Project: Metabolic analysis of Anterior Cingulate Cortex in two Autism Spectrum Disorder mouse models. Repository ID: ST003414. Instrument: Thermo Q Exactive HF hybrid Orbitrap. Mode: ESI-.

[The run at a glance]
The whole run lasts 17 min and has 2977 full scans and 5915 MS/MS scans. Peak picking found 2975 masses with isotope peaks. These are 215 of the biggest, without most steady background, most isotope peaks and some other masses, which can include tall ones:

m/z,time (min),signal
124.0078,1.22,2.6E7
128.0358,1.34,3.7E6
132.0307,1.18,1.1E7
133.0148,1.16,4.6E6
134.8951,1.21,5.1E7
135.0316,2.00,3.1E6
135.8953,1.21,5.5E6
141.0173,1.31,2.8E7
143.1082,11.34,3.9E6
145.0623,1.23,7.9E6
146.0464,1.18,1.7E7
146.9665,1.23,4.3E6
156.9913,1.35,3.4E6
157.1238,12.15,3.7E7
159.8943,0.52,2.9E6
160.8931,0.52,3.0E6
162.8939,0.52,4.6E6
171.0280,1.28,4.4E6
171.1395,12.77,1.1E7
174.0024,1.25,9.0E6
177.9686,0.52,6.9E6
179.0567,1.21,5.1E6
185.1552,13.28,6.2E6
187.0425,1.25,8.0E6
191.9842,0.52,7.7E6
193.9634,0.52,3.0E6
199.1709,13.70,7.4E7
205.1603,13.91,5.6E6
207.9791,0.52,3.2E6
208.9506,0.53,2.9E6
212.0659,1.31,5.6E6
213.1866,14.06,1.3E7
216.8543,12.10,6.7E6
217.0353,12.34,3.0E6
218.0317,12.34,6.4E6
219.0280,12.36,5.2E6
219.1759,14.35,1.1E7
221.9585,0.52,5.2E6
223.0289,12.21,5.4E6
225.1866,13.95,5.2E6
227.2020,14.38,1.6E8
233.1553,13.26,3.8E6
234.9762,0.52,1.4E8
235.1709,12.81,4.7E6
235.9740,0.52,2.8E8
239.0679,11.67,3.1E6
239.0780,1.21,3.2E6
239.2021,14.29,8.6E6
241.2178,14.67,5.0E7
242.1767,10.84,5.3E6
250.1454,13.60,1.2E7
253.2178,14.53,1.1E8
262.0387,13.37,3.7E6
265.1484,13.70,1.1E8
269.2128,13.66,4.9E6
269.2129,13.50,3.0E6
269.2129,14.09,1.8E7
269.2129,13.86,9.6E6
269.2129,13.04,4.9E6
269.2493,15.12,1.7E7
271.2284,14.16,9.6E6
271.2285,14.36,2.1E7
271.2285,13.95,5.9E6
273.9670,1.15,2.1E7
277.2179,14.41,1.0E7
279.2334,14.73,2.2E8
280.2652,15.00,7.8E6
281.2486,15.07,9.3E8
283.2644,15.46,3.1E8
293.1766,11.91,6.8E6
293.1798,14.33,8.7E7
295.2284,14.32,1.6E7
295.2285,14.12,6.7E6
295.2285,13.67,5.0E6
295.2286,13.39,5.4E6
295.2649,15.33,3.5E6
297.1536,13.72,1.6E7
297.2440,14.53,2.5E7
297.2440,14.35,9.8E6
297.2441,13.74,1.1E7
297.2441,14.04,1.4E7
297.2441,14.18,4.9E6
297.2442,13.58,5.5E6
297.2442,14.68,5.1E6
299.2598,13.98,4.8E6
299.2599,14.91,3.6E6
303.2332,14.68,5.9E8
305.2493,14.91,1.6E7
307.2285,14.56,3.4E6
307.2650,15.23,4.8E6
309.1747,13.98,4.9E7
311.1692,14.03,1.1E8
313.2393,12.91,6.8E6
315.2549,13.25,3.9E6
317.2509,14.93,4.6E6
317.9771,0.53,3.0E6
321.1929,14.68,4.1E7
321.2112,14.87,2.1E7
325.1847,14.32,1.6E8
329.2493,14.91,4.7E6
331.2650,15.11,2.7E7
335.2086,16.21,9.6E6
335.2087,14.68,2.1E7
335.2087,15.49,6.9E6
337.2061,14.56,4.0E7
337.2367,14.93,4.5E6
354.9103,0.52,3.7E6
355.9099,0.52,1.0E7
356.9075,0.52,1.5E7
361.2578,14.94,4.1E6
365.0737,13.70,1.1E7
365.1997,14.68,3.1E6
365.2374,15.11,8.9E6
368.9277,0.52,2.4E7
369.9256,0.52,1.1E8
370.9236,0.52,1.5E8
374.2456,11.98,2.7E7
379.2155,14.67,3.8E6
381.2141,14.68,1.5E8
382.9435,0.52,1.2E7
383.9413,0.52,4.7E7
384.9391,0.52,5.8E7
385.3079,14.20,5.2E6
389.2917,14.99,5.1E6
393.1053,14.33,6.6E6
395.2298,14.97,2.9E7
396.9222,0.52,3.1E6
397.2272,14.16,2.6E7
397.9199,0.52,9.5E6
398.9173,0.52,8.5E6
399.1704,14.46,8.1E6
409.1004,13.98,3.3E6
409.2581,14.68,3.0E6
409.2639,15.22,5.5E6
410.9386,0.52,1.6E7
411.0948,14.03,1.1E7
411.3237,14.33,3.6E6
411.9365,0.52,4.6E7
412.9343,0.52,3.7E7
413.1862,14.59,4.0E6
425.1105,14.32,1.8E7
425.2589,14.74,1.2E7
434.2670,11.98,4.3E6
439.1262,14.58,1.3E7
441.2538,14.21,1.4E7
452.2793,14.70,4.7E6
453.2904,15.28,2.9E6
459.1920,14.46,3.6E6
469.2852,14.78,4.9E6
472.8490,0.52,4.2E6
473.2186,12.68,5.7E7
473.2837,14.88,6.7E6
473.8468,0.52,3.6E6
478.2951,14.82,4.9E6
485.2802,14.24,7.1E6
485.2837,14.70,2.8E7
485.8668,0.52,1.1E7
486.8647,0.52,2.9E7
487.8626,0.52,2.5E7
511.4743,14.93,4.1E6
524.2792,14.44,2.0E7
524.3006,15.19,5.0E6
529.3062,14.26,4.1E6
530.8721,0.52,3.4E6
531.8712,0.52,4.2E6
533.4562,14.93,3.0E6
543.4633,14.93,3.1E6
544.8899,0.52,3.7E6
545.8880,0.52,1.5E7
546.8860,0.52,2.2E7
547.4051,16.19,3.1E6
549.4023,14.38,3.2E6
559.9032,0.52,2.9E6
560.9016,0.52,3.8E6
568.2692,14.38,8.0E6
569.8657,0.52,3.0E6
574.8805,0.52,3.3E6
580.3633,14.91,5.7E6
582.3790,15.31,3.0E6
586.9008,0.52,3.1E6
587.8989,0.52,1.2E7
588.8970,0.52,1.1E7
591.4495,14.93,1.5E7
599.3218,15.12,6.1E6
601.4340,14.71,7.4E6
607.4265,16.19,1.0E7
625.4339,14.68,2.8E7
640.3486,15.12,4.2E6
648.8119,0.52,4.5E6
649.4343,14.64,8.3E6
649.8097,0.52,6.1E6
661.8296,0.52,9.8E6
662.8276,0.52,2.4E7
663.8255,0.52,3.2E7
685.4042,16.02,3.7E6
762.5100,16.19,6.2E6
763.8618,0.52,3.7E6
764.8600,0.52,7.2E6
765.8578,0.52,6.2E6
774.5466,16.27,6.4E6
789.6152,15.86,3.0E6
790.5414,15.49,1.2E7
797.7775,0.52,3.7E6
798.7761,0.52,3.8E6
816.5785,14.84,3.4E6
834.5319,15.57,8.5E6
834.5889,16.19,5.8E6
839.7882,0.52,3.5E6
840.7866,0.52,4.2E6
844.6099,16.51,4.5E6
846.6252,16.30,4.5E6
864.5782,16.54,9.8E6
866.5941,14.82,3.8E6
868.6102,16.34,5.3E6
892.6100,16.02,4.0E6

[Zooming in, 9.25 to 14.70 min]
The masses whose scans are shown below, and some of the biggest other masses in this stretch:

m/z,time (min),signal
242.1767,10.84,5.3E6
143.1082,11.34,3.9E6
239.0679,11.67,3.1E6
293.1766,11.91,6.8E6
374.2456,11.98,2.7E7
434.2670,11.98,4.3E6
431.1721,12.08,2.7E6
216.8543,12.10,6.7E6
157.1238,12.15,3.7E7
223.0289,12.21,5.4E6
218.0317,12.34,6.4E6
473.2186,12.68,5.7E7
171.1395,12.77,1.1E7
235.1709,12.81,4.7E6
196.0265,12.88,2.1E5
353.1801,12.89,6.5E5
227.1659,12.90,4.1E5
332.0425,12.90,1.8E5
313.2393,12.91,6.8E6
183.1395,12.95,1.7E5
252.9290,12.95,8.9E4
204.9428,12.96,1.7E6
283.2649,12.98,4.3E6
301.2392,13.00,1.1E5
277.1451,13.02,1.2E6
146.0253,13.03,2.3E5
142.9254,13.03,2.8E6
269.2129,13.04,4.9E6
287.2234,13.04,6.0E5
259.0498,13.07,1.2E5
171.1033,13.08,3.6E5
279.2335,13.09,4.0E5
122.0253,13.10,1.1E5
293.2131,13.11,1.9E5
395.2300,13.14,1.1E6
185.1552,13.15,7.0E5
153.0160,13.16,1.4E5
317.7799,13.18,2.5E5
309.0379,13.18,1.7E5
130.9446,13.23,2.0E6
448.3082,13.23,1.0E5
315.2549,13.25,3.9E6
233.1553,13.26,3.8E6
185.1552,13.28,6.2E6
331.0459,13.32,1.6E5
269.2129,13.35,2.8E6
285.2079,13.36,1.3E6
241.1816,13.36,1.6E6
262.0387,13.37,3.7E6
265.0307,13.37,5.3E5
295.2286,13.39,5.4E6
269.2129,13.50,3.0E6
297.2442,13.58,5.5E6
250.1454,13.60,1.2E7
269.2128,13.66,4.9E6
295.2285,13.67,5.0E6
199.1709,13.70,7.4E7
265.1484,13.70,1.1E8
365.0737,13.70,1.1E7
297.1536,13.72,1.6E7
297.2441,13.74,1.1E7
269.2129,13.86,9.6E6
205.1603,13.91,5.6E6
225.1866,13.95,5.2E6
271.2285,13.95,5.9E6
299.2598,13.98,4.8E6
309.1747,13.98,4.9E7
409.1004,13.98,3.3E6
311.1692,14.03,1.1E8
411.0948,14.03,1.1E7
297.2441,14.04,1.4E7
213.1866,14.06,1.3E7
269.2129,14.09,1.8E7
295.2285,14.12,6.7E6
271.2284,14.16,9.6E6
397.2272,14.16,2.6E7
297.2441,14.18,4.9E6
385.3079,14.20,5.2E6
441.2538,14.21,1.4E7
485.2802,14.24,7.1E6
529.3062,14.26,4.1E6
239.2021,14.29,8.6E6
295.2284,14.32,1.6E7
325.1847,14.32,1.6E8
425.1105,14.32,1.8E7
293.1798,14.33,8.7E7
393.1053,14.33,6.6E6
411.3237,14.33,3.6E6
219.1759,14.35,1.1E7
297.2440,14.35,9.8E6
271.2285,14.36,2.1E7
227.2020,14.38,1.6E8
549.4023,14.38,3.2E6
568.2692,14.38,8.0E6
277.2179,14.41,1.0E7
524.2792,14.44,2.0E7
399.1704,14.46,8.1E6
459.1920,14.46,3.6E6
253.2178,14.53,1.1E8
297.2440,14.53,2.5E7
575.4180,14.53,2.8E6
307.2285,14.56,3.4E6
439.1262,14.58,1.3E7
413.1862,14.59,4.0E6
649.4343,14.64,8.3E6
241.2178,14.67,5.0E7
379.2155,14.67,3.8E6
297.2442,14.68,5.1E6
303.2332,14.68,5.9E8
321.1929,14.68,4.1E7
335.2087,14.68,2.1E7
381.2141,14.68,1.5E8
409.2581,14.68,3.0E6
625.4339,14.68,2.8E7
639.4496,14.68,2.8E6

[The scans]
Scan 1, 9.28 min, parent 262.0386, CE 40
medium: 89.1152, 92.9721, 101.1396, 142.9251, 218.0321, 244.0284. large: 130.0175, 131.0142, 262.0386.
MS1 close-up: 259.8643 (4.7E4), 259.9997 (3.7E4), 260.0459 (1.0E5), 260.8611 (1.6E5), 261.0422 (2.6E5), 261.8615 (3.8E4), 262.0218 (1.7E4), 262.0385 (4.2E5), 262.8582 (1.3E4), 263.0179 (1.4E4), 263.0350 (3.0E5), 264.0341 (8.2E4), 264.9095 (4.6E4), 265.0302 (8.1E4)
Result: Likely metal adduct ion. (p = 0.60)

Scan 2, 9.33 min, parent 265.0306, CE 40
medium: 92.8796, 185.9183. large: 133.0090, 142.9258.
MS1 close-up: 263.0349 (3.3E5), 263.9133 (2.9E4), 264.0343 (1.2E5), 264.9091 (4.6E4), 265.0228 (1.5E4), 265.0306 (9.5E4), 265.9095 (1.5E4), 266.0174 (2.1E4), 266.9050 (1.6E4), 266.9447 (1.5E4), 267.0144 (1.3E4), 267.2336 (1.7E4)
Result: Likely inorganic or metal-containing ion. (p = 0.65)

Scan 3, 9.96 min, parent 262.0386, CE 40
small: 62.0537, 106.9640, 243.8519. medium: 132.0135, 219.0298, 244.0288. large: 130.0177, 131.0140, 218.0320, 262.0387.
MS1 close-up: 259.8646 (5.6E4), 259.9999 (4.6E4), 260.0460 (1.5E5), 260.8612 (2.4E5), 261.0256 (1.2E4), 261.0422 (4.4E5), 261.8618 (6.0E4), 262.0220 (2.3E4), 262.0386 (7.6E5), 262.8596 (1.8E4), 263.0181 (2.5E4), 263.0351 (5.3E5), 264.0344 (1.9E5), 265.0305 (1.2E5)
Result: Likely metal adduct ion. (p = 0.60)

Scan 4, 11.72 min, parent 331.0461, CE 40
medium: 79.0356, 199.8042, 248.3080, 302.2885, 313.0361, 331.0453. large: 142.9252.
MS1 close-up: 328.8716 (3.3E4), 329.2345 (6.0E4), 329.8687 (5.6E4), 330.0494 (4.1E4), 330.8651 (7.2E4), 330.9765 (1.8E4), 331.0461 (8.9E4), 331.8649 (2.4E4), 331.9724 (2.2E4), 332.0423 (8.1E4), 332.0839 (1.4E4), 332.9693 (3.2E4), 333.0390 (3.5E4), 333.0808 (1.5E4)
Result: Ranked ion formulas (unconfirmed): C16H16BrN2O- 0.57. The first would be C16H17BrN2O as [M-H]-. If C16H16BrN2O-: assigned product ions: 313.0361 C16H14BrN2-, 142.9252 C3BrN2-. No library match. The spectrum may be mixed.

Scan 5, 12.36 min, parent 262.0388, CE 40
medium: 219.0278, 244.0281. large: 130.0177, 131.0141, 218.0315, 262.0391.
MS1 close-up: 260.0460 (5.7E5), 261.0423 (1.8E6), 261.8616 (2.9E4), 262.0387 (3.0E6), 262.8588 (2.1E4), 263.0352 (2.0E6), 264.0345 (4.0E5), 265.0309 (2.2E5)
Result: Likely metal adduct ion. (p = 0.60)

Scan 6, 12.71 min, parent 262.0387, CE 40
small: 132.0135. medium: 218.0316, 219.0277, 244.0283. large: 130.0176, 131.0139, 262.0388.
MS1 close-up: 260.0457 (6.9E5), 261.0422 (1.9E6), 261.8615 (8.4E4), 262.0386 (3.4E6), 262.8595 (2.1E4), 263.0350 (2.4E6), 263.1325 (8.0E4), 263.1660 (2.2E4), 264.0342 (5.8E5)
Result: Likely metal adduct ion. (p = 0.60)

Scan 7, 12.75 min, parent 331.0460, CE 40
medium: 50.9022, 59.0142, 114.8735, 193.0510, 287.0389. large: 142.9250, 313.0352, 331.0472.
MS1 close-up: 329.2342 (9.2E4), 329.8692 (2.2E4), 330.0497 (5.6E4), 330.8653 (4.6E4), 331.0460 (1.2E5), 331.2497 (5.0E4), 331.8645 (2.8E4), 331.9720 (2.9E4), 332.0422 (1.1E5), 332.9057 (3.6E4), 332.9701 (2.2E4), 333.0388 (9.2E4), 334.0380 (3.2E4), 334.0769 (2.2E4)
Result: Likely inorganic or metal-containing ion. This scan alone may not settle the call. (p = 0.78)

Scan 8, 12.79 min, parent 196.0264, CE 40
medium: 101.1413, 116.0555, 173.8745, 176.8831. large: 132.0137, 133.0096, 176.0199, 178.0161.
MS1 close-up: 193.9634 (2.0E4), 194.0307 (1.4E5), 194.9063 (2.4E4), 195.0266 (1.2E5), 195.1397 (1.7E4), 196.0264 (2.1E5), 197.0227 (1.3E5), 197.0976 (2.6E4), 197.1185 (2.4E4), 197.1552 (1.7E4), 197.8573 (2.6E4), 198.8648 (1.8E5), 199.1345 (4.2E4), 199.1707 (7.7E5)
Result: Neutral losses: H2O to 178.0161, HF to 176.0199. No formula scored well. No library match.

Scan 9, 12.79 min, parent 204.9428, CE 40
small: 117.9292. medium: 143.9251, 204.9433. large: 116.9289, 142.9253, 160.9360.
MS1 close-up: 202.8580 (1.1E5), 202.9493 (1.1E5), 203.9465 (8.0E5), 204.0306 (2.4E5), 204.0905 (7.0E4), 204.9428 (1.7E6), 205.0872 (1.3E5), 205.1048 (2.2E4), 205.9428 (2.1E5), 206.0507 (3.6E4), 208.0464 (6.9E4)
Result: Likely inorganic or metal-containing ion. (p = 0.80)

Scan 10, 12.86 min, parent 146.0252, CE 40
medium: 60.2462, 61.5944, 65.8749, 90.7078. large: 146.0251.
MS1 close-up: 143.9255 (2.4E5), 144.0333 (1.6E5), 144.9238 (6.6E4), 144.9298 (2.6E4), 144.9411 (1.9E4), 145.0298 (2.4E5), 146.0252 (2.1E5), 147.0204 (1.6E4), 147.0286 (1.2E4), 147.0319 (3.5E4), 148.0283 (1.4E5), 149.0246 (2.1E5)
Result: Ion formula probably C8H4NO2-. This scan alone may not settle the call.

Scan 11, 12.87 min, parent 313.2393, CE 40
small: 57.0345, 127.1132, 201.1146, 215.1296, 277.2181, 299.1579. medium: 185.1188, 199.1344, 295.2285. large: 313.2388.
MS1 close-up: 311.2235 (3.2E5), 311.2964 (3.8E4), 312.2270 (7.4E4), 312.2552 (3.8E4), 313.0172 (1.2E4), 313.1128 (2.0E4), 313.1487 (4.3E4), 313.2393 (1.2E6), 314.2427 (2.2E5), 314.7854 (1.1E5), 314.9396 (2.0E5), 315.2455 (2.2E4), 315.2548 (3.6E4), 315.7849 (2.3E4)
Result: Likely formula C18H34O4 ([M-H]-, ion C18H33O4-). (p = 0.96).
Peak formulas, by exact mass:
313.2388 C18H33O4- precursor
295.2285 C18H31O3- (H2O lost)
277.2181 C18H29O2- (2 H2O lost)
215.1296 C11H19O4- (C7H14 lost)
201.1146 C10H17O4-
199.1344 C11H19O3-
185.1188 C10H17O3-
127.1132 C8H15O-
57.0345 C3H5O-
Possible structures for C18H34O4 [M-H]- (probability):
CCCCCCC1OC1C(O)CCCCCCCCC(=O)O (in silico) 15%
8-[3-(1-hydroxyoctyl)oxiran-2-yl]octanoic acid, CCCCCCCC(O)C1OC1CCCCCCCC(=O)O 3%
not listed 82%

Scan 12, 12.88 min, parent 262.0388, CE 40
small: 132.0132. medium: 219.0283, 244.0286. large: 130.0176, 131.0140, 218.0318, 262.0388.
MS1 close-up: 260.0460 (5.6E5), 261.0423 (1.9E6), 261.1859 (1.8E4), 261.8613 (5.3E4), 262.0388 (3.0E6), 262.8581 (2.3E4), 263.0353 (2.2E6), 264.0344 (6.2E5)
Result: Likely metal adduct ion. (p = 0.60)

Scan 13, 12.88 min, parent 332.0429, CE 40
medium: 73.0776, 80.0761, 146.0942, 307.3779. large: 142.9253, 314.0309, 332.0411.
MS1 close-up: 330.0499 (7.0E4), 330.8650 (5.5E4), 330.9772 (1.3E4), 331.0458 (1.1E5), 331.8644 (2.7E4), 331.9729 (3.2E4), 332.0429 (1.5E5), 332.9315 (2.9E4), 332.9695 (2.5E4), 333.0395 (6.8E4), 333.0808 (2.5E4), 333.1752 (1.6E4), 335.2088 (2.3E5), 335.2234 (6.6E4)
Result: No formula scored well. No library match.

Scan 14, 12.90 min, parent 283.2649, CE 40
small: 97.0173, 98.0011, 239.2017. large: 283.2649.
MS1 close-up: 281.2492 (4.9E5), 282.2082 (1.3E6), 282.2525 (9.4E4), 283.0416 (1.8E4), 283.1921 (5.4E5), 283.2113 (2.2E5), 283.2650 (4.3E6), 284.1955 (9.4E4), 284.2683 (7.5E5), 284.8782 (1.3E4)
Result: Likely formula C18H36O2 ([M-H]-, ion C18H35O2-). (p = 0.98). Class: Fatty Acyls.
Peak formulas, by exact mass:
283.2649 C18H35O2- precursor
239.2017 C15H27O2- (C3H8 lost)
Possible structures for C18H36O2 [M-H]- (probability):
stearic acid, CCCCCCCCCCCCCCCCCC(=O)O 13%
7-methyl-2-(3-methylhexyl)decanoic acid, CCCC(C)CCCCC(CCC(C)CCC)C(=O)O 3%
not listed 84%

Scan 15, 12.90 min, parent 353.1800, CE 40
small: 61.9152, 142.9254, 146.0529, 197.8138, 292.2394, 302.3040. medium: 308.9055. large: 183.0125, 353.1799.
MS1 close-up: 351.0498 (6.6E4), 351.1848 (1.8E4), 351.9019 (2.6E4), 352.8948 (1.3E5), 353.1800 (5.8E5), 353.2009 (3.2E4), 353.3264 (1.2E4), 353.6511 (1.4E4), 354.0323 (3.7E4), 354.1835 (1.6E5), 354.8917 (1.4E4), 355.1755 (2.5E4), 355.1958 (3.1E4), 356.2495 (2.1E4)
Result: Ranked ion formulas (unconfirmed): C19H29O4S- 0.34. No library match.

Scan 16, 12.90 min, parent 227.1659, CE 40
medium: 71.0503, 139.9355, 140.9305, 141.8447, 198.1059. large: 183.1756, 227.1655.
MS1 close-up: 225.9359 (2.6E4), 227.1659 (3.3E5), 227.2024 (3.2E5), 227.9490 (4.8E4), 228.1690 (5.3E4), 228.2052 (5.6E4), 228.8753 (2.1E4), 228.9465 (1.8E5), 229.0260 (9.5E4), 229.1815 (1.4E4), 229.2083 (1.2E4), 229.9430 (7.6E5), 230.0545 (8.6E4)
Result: Composition C13H23O3-; not identified further. This scan alone may not settle the call. (p = 0.97).
Peak formulas, by exact mass:
227.1655 C13H23O3- precursor
183.1756 C12H23O- (CO2 lost)
71.0503 C4H7O-

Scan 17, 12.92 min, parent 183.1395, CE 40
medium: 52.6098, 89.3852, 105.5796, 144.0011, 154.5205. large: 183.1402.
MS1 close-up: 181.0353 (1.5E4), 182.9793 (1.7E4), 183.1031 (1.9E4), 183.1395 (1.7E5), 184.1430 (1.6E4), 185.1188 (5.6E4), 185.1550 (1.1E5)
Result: Ion formula probably C11H19O2-. This scan alone may not settle the call.

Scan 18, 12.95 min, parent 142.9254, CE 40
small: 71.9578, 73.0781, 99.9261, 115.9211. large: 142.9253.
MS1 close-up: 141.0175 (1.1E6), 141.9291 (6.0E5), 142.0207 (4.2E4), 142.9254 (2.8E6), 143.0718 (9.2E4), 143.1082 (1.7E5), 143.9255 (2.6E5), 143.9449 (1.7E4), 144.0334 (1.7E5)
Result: Likely inorganic or metal-containing ion. (p = 0.65)

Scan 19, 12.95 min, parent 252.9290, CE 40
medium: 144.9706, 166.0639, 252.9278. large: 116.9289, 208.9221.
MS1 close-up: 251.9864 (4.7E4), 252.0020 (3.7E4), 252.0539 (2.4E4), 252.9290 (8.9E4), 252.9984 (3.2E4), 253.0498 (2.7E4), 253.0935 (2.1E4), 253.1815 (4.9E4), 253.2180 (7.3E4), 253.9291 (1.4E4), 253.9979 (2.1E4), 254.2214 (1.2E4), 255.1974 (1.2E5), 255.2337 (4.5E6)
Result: Likely inorganic or metal-containing ion. (p = 0.65) The spectrum may be mixed.

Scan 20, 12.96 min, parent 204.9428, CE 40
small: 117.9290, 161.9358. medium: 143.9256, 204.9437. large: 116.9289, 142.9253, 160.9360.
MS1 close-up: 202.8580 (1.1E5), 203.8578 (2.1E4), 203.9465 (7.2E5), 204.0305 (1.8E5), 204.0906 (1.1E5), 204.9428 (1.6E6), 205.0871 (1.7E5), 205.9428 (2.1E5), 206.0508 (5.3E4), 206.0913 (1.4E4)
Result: Likely inorganic or metal-containing ion. (p = 0.80)

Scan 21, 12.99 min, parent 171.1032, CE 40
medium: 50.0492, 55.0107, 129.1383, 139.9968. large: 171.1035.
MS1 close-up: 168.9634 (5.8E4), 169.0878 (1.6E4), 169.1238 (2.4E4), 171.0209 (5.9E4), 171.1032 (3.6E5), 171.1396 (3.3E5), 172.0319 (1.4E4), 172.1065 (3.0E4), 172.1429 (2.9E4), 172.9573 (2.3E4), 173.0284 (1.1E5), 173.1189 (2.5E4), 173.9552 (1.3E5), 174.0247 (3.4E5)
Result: Ion formula probably C9H15O3-. The spectrum may be mixed.

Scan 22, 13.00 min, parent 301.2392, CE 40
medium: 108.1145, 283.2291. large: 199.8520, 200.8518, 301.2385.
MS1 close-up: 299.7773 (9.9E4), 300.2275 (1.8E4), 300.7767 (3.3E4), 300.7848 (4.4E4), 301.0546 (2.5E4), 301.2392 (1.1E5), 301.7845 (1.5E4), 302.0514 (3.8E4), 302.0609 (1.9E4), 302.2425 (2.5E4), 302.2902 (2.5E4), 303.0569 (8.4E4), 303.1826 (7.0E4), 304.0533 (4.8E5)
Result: Ion formula probably C17H33O4-. The spectrum may be mixed.

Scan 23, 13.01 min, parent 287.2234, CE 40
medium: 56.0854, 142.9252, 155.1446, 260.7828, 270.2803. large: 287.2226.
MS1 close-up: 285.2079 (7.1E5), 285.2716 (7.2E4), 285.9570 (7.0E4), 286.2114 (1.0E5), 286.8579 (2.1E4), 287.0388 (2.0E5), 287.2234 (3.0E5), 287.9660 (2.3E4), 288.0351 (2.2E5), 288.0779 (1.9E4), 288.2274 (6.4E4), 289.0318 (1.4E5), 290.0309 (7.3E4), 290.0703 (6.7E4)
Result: Composition C16H31O4-; not identified further. This scan alone may not settle the call.

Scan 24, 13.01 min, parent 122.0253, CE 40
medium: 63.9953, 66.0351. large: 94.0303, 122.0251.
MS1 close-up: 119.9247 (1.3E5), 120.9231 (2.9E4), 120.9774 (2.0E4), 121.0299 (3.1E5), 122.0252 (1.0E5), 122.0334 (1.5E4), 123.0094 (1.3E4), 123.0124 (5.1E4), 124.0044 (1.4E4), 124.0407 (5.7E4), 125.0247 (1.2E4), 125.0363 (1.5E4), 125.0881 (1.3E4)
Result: Likely formula C6H5NO2 ([M-H]-, ion C6H4NO2-). (p = 0.78).
Peak formulas, by exact mass:
122.0251 C6H4NO2- precursor
94.0303 C5H4NO- (CO lost)
66.0351 C4H4N- (C2O2 lost)
63.9953 C4O-•

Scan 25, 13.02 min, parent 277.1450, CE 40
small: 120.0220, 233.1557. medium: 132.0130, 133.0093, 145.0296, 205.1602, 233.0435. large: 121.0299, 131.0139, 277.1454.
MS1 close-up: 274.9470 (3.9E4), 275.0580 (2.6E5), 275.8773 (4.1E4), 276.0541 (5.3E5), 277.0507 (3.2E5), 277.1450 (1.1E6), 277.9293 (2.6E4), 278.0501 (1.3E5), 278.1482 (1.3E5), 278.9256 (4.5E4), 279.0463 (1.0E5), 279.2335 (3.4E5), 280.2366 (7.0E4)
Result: Likely formula C16H22O4 ([M-H]-, ion C16H21O4-). (p = 0.99). Class: Benzene and substituted derivatives.
Peak formulas, by exact mass:
277.1454 C16H21O4- precursor
205.1602 C14H21O- (C2O3 lost)
145.0296 C9H5O2-
121.0299 C7H5O2-
Possible structures for C16H22O4 [M-H]- (probability):
Mono(2-ethylhexyl) terephthalate, CCCCC(CC)COC(=O)c1ccc(C(=O)O)cc1 29%
3-(2-ethylhexoxycarbonyl)benzoic acid, CCCCC(CC)COC(=O)c1cccc(C(=O)O)c1 5%
4-octoxycarbonylbenzoic acid, CCCCCCCCOC(=O)c1ccc(C(=O)O)cc1 4%
not listed 62%

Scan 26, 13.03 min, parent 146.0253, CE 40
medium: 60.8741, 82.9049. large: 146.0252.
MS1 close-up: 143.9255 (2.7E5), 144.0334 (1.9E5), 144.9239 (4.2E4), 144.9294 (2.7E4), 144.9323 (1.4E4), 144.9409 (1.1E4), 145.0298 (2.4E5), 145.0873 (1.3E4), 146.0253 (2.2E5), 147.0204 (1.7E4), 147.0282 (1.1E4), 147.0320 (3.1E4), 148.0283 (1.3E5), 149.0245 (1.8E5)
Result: Ion formula probably C8H4NO2-. This scan alone may not settle the call.

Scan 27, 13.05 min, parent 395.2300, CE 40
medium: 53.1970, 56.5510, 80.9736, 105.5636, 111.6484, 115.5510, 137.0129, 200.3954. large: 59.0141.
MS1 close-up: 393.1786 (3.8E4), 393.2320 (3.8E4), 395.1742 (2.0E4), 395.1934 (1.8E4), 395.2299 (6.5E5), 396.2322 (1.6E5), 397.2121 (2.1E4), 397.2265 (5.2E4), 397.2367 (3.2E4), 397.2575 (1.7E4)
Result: Ion formula probably C18H35O9-. This scan alone may not settle the call. (p = 0.72).
Peak formulas, by exact mass:
59.0141 C2H3O2-

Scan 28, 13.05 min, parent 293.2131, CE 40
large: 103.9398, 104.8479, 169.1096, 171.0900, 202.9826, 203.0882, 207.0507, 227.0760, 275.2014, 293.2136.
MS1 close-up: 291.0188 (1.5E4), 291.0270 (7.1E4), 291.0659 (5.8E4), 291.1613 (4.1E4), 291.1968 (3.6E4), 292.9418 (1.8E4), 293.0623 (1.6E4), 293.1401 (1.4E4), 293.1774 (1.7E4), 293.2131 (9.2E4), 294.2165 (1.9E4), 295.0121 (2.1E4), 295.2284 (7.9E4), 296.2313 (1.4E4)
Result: Ion formula probably C18H29O3-. Much of the strong signal is not assigned to this ion.

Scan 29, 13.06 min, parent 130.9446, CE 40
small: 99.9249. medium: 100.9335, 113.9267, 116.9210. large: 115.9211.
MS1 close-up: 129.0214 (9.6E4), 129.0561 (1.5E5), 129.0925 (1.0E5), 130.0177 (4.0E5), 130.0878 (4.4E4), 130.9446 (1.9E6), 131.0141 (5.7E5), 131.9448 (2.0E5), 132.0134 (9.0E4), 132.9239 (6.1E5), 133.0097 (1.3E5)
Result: Likely inorganic or metal-containing ion. (p = 0.80)

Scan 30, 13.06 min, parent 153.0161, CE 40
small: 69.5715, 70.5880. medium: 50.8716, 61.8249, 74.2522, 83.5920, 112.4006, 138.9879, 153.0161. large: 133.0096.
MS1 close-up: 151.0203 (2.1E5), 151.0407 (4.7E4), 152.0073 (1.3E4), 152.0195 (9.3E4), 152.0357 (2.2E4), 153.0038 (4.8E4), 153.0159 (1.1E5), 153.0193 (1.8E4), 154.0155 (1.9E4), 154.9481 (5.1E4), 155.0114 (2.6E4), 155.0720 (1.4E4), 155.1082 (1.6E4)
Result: Likely formula C8H4F2O ([M-H]-, ion C8H3F2O-). This scan alone may not settle the call. (p = 0.70)

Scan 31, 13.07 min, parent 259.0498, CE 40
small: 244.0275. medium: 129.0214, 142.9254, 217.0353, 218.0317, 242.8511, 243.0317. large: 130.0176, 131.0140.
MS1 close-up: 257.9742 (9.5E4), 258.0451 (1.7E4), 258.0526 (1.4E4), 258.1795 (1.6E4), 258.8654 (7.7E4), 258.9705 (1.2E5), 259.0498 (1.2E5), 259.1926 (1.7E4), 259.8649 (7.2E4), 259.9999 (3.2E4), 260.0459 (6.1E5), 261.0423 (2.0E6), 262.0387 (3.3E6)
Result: Ranked ion formulas (unconfirmed): C9H12N2O5P- 0.20; C10H12ClN2O4- 0.17. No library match. The spectrum may be mixed.

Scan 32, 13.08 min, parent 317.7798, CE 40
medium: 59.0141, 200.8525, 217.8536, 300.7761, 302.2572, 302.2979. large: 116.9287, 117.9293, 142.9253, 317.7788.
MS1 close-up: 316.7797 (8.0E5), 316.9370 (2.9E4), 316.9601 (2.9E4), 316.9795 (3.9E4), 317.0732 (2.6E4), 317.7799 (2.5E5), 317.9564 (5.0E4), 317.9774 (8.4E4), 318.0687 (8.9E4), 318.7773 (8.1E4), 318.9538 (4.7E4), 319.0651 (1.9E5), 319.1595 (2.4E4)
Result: Likely inorganic or metal-containing ion. (p = 0.80) The spectrum may be mixed.

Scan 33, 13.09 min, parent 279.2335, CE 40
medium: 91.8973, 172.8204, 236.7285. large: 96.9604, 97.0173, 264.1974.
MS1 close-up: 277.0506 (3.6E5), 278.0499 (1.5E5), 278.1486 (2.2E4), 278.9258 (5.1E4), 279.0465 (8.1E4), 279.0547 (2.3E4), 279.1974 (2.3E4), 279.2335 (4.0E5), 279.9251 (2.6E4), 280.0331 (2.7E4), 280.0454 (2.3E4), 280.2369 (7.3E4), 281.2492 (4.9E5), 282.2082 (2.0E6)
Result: Ion formula probably C18H31O2-. This scan alone may not settle the call. Much of the strong signal is not assigned to this ion.

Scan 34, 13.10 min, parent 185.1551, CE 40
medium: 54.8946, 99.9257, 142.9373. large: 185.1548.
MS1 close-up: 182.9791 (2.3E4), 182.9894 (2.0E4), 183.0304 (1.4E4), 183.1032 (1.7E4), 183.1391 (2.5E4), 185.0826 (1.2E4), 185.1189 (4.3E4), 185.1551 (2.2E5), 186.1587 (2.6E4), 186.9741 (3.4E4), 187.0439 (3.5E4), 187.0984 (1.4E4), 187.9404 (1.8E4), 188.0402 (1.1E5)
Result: Composition C11H21O2-; not identified further.

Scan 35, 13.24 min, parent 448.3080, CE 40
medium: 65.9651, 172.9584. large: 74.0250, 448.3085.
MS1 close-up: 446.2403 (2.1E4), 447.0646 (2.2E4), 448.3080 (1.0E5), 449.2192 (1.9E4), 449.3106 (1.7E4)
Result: Likely formula C26H43NO5 ([M-H]-, ion C26H42NO5-). (p = 0.77).
Peak formulas, by exact mass:
448.3085 C26H42NO5- precursor
74.0250 C2H4NO2-
Possible structures for C26H43NO5 [M-H]- (probability):
glycodeoxycholic acid, CC(CCC(=O)NCC(=O)O)C1CCC2C3CCC4CC(O)CCC4(C)C3CC(O)C12C 38%
Glycohyodeoxycholic acid, CC(CCC(=O)NCC(=O)O)C1CCC2C3CC(O)C4CC(O)CCC4(C)C3CCC12C 9%
CC(CCC(=O)O)C1CCC2C3C(O)CC4CC(OC(=O)CN)CCC4(C)C3CCC12C 4%
not listed 49%

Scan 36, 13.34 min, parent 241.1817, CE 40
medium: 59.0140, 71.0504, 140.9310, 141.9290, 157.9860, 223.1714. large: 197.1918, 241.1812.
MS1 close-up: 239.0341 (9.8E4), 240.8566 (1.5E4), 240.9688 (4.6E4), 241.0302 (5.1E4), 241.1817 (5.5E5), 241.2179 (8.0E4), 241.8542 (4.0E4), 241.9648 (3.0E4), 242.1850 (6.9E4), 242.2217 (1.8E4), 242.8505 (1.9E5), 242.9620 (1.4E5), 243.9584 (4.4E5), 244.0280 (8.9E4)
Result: Likely formula C14H26O3 ([M-H]-, ion C14H25O3-). (p = 0.93).
Peak formulas, by exact mass:
241.1812 C14H25O3- precursor
223.1714 C14H23O2- (H2O lost)
197.1918 C13H25O- (CO2 lost)
71.0504 C4H7O-
59.0140 C2H3O2-
Possible structures for C14H26O3 [M-H]- (probability):
4-keto myristic acid, CCCCCCCCCCC(=O)CCC(=O)O 7%
12-oxotetradecanoic acid, CCC(=O)CCCCCCCCCCC(=O)O 3%
not listed 90%

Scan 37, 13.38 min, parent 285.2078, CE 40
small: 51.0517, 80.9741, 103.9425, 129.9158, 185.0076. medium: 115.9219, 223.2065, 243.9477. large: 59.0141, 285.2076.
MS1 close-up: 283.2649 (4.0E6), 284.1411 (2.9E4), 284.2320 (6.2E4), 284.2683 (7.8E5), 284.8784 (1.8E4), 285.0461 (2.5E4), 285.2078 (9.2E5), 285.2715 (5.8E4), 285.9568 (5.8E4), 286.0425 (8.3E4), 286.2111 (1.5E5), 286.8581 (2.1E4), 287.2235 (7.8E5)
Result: Composition C16H29O4-; not identified further. (p = 0.96).
Peak formulas, by exact mass:
285.2076 C16H29O4- precursor
223.2065 C15H27O- (CH2O3 lost)
59.0141 C2H3O2-

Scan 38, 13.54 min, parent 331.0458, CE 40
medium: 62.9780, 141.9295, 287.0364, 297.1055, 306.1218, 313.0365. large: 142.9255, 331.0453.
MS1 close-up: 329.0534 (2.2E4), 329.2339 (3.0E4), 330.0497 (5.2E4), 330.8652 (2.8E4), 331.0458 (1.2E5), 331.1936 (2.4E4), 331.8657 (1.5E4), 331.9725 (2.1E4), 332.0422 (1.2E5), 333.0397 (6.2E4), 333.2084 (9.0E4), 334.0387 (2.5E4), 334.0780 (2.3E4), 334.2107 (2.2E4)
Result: Ranked ion formulas (unconfirmed): C16H16BrN2O- 0.09. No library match.

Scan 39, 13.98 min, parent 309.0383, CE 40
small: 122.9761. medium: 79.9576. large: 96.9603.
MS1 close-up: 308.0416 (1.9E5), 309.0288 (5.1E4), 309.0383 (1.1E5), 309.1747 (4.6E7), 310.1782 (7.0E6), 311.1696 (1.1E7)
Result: Likely inorganic or metal-containing ion. (p = 0.65) The spectrum may be mixed.

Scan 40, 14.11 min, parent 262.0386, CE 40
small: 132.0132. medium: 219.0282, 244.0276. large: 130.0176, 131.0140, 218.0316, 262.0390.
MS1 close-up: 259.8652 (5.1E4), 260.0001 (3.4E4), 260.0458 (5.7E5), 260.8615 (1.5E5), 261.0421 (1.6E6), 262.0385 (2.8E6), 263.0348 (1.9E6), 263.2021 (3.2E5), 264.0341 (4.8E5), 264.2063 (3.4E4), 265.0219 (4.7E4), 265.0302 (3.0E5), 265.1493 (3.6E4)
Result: Likely metal adduct ion. (p = 0.60)

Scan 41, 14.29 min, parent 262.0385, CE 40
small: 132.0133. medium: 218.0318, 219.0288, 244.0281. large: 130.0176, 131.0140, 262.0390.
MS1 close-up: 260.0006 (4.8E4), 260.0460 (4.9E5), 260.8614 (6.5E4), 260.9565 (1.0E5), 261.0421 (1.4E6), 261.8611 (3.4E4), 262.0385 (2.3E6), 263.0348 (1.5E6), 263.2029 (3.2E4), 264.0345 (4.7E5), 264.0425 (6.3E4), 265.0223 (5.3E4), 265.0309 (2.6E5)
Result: Likely metal adduct ion. (p = 0.60)

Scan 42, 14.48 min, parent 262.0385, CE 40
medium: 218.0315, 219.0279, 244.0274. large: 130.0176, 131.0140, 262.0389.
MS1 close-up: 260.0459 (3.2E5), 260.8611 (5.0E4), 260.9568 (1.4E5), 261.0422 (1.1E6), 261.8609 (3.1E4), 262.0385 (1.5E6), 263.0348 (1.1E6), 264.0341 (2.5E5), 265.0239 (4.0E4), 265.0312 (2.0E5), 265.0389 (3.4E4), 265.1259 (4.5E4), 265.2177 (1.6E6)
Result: Likely metal adduct ion. (p = 0.60)

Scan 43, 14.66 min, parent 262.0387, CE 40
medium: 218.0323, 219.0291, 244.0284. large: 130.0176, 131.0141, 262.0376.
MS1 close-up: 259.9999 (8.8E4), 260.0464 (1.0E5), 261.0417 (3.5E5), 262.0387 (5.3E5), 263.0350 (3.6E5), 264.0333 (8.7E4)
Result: Likely metal adduct ion. (p = 0.60)

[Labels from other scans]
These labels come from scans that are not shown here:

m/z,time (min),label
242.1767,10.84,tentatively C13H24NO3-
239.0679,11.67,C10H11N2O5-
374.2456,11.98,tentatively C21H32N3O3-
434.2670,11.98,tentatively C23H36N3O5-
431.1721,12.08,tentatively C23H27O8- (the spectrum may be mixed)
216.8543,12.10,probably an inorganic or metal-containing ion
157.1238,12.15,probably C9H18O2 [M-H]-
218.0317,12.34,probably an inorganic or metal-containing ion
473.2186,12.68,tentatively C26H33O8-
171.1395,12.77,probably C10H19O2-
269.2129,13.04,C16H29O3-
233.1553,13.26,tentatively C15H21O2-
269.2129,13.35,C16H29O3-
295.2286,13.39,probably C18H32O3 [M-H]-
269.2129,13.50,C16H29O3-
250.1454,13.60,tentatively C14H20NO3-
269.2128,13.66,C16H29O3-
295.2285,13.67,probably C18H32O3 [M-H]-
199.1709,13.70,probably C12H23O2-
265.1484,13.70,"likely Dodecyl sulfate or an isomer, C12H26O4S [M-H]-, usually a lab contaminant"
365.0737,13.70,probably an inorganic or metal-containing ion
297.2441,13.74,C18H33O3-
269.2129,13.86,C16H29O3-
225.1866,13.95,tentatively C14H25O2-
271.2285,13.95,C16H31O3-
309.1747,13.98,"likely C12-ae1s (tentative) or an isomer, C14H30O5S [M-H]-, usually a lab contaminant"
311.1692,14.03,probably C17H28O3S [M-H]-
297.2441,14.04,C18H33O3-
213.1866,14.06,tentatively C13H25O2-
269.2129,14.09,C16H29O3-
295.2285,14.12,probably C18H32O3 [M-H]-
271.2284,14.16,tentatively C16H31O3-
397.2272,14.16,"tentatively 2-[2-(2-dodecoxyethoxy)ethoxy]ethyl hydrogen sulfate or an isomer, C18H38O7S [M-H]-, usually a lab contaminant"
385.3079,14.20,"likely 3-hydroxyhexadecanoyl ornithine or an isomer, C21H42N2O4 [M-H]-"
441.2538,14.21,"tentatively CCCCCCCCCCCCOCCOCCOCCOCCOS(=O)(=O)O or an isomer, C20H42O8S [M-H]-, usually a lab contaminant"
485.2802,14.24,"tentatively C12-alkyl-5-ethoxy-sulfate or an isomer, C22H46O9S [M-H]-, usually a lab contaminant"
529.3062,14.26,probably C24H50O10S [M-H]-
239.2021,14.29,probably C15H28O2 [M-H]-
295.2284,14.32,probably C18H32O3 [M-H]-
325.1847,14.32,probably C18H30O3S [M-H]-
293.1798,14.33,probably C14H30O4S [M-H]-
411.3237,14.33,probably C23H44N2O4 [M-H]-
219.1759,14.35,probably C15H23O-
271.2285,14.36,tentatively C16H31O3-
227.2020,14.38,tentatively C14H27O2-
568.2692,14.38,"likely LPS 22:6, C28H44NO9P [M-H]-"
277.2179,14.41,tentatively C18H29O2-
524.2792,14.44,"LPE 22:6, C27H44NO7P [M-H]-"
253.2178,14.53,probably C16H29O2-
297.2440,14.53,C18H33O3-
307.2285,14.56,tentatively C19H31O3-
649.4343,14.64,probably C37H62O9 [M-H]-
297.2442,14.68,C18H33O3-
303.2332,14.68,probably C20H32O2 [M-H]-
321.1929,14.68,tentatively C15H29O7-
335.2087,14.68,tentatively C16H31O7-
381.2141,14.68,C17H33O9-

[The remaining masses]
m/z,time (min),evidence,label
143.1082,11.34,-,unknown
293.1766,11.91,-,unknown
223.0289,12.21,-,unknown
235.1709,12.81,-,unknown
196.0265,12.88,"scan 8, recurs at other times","unknown (perhaps background, or a peak's tail)"
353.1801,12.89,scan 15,unknown
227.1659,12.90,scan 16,probably C13H23O3-
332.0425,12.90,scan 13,unknown
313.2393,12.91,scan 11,probably C18H34O4 [M-H]-
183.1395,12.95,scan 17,tentatively C11H19O2-
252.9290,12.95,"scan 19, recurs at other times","probably an inorganic or metal-containing ion (perhaps background, or a peak's tail)"
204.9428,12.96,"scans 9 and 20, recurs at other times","probably an inorganic or metal-containing ion (perhaps background, or a peak's tail)"
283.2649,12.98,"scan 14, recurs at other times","probably C18H36O2 [M-H]- (perhaps background, or a peak's tail)"
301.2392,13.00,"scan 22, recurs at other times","tentatively C17H33O4- (the spectrum may be mixed) (perhaps background, or a peak's tail)"
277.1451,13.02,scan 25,probably C16H22O4 [M-H]-
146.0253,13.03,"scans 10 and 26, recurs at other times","tentatively C8H4NO2- (perhaps background, or a peak's tail)"
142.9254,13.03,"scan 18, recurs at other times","probably an inorganic or metal-containing ion (perhaps background, or a peak's tail)"
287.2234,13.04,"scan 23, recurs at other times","probably C16H31O4- (perhaps background, or a peak's tail)"
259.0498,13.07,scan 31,unknown
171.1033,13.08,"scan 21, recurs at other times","tentatively C9H15O3- (the spectrum may be mixed) (perhaps background, or a peak's tail)"
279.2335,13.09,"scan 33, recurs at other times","tentatively C18H31O2- (the spectrum may be mixed) (perhaps background, or a peak's tail)"
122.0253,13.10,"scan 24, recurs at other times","probably C6H5NO2 [M-H]- (perhaps background, or a peak's tail)"
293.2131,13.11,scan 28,tentatively C18H29O3- (the spectrum may be mixed)
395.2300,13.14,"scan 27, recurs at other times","tentatively C18H35O9- (perhaps background, or a peak's tail)"
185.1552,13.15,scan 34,probably C11H21O2-
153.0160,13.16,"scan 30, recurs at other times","probably C8H4F2O [M-H]- (perhaps background, or a peak's tail)"
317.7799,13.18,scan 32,probably an inorganic or metal-containing ion
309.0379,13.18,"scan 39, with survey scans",probably an isotope peak of 307.0424
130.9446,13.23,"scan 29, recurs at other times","probably an inorganic or metal-containing ion (perhaps background, or a peak's tail)"
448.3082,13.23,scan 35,probably C26H43NO5 [M-H]-
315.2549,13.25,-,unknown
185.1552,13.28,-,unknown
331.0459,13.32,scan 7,probably an inorganic or metal-containing ion
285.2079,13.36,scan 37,C16H29O4-
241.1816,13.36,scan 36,probably C14H26O3 [M-H]-
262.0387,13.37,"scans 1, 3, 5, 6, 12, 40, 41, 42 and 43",probably a metal adduct ion
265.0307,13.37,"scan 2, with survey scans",probably an isotope peak of 263.0351
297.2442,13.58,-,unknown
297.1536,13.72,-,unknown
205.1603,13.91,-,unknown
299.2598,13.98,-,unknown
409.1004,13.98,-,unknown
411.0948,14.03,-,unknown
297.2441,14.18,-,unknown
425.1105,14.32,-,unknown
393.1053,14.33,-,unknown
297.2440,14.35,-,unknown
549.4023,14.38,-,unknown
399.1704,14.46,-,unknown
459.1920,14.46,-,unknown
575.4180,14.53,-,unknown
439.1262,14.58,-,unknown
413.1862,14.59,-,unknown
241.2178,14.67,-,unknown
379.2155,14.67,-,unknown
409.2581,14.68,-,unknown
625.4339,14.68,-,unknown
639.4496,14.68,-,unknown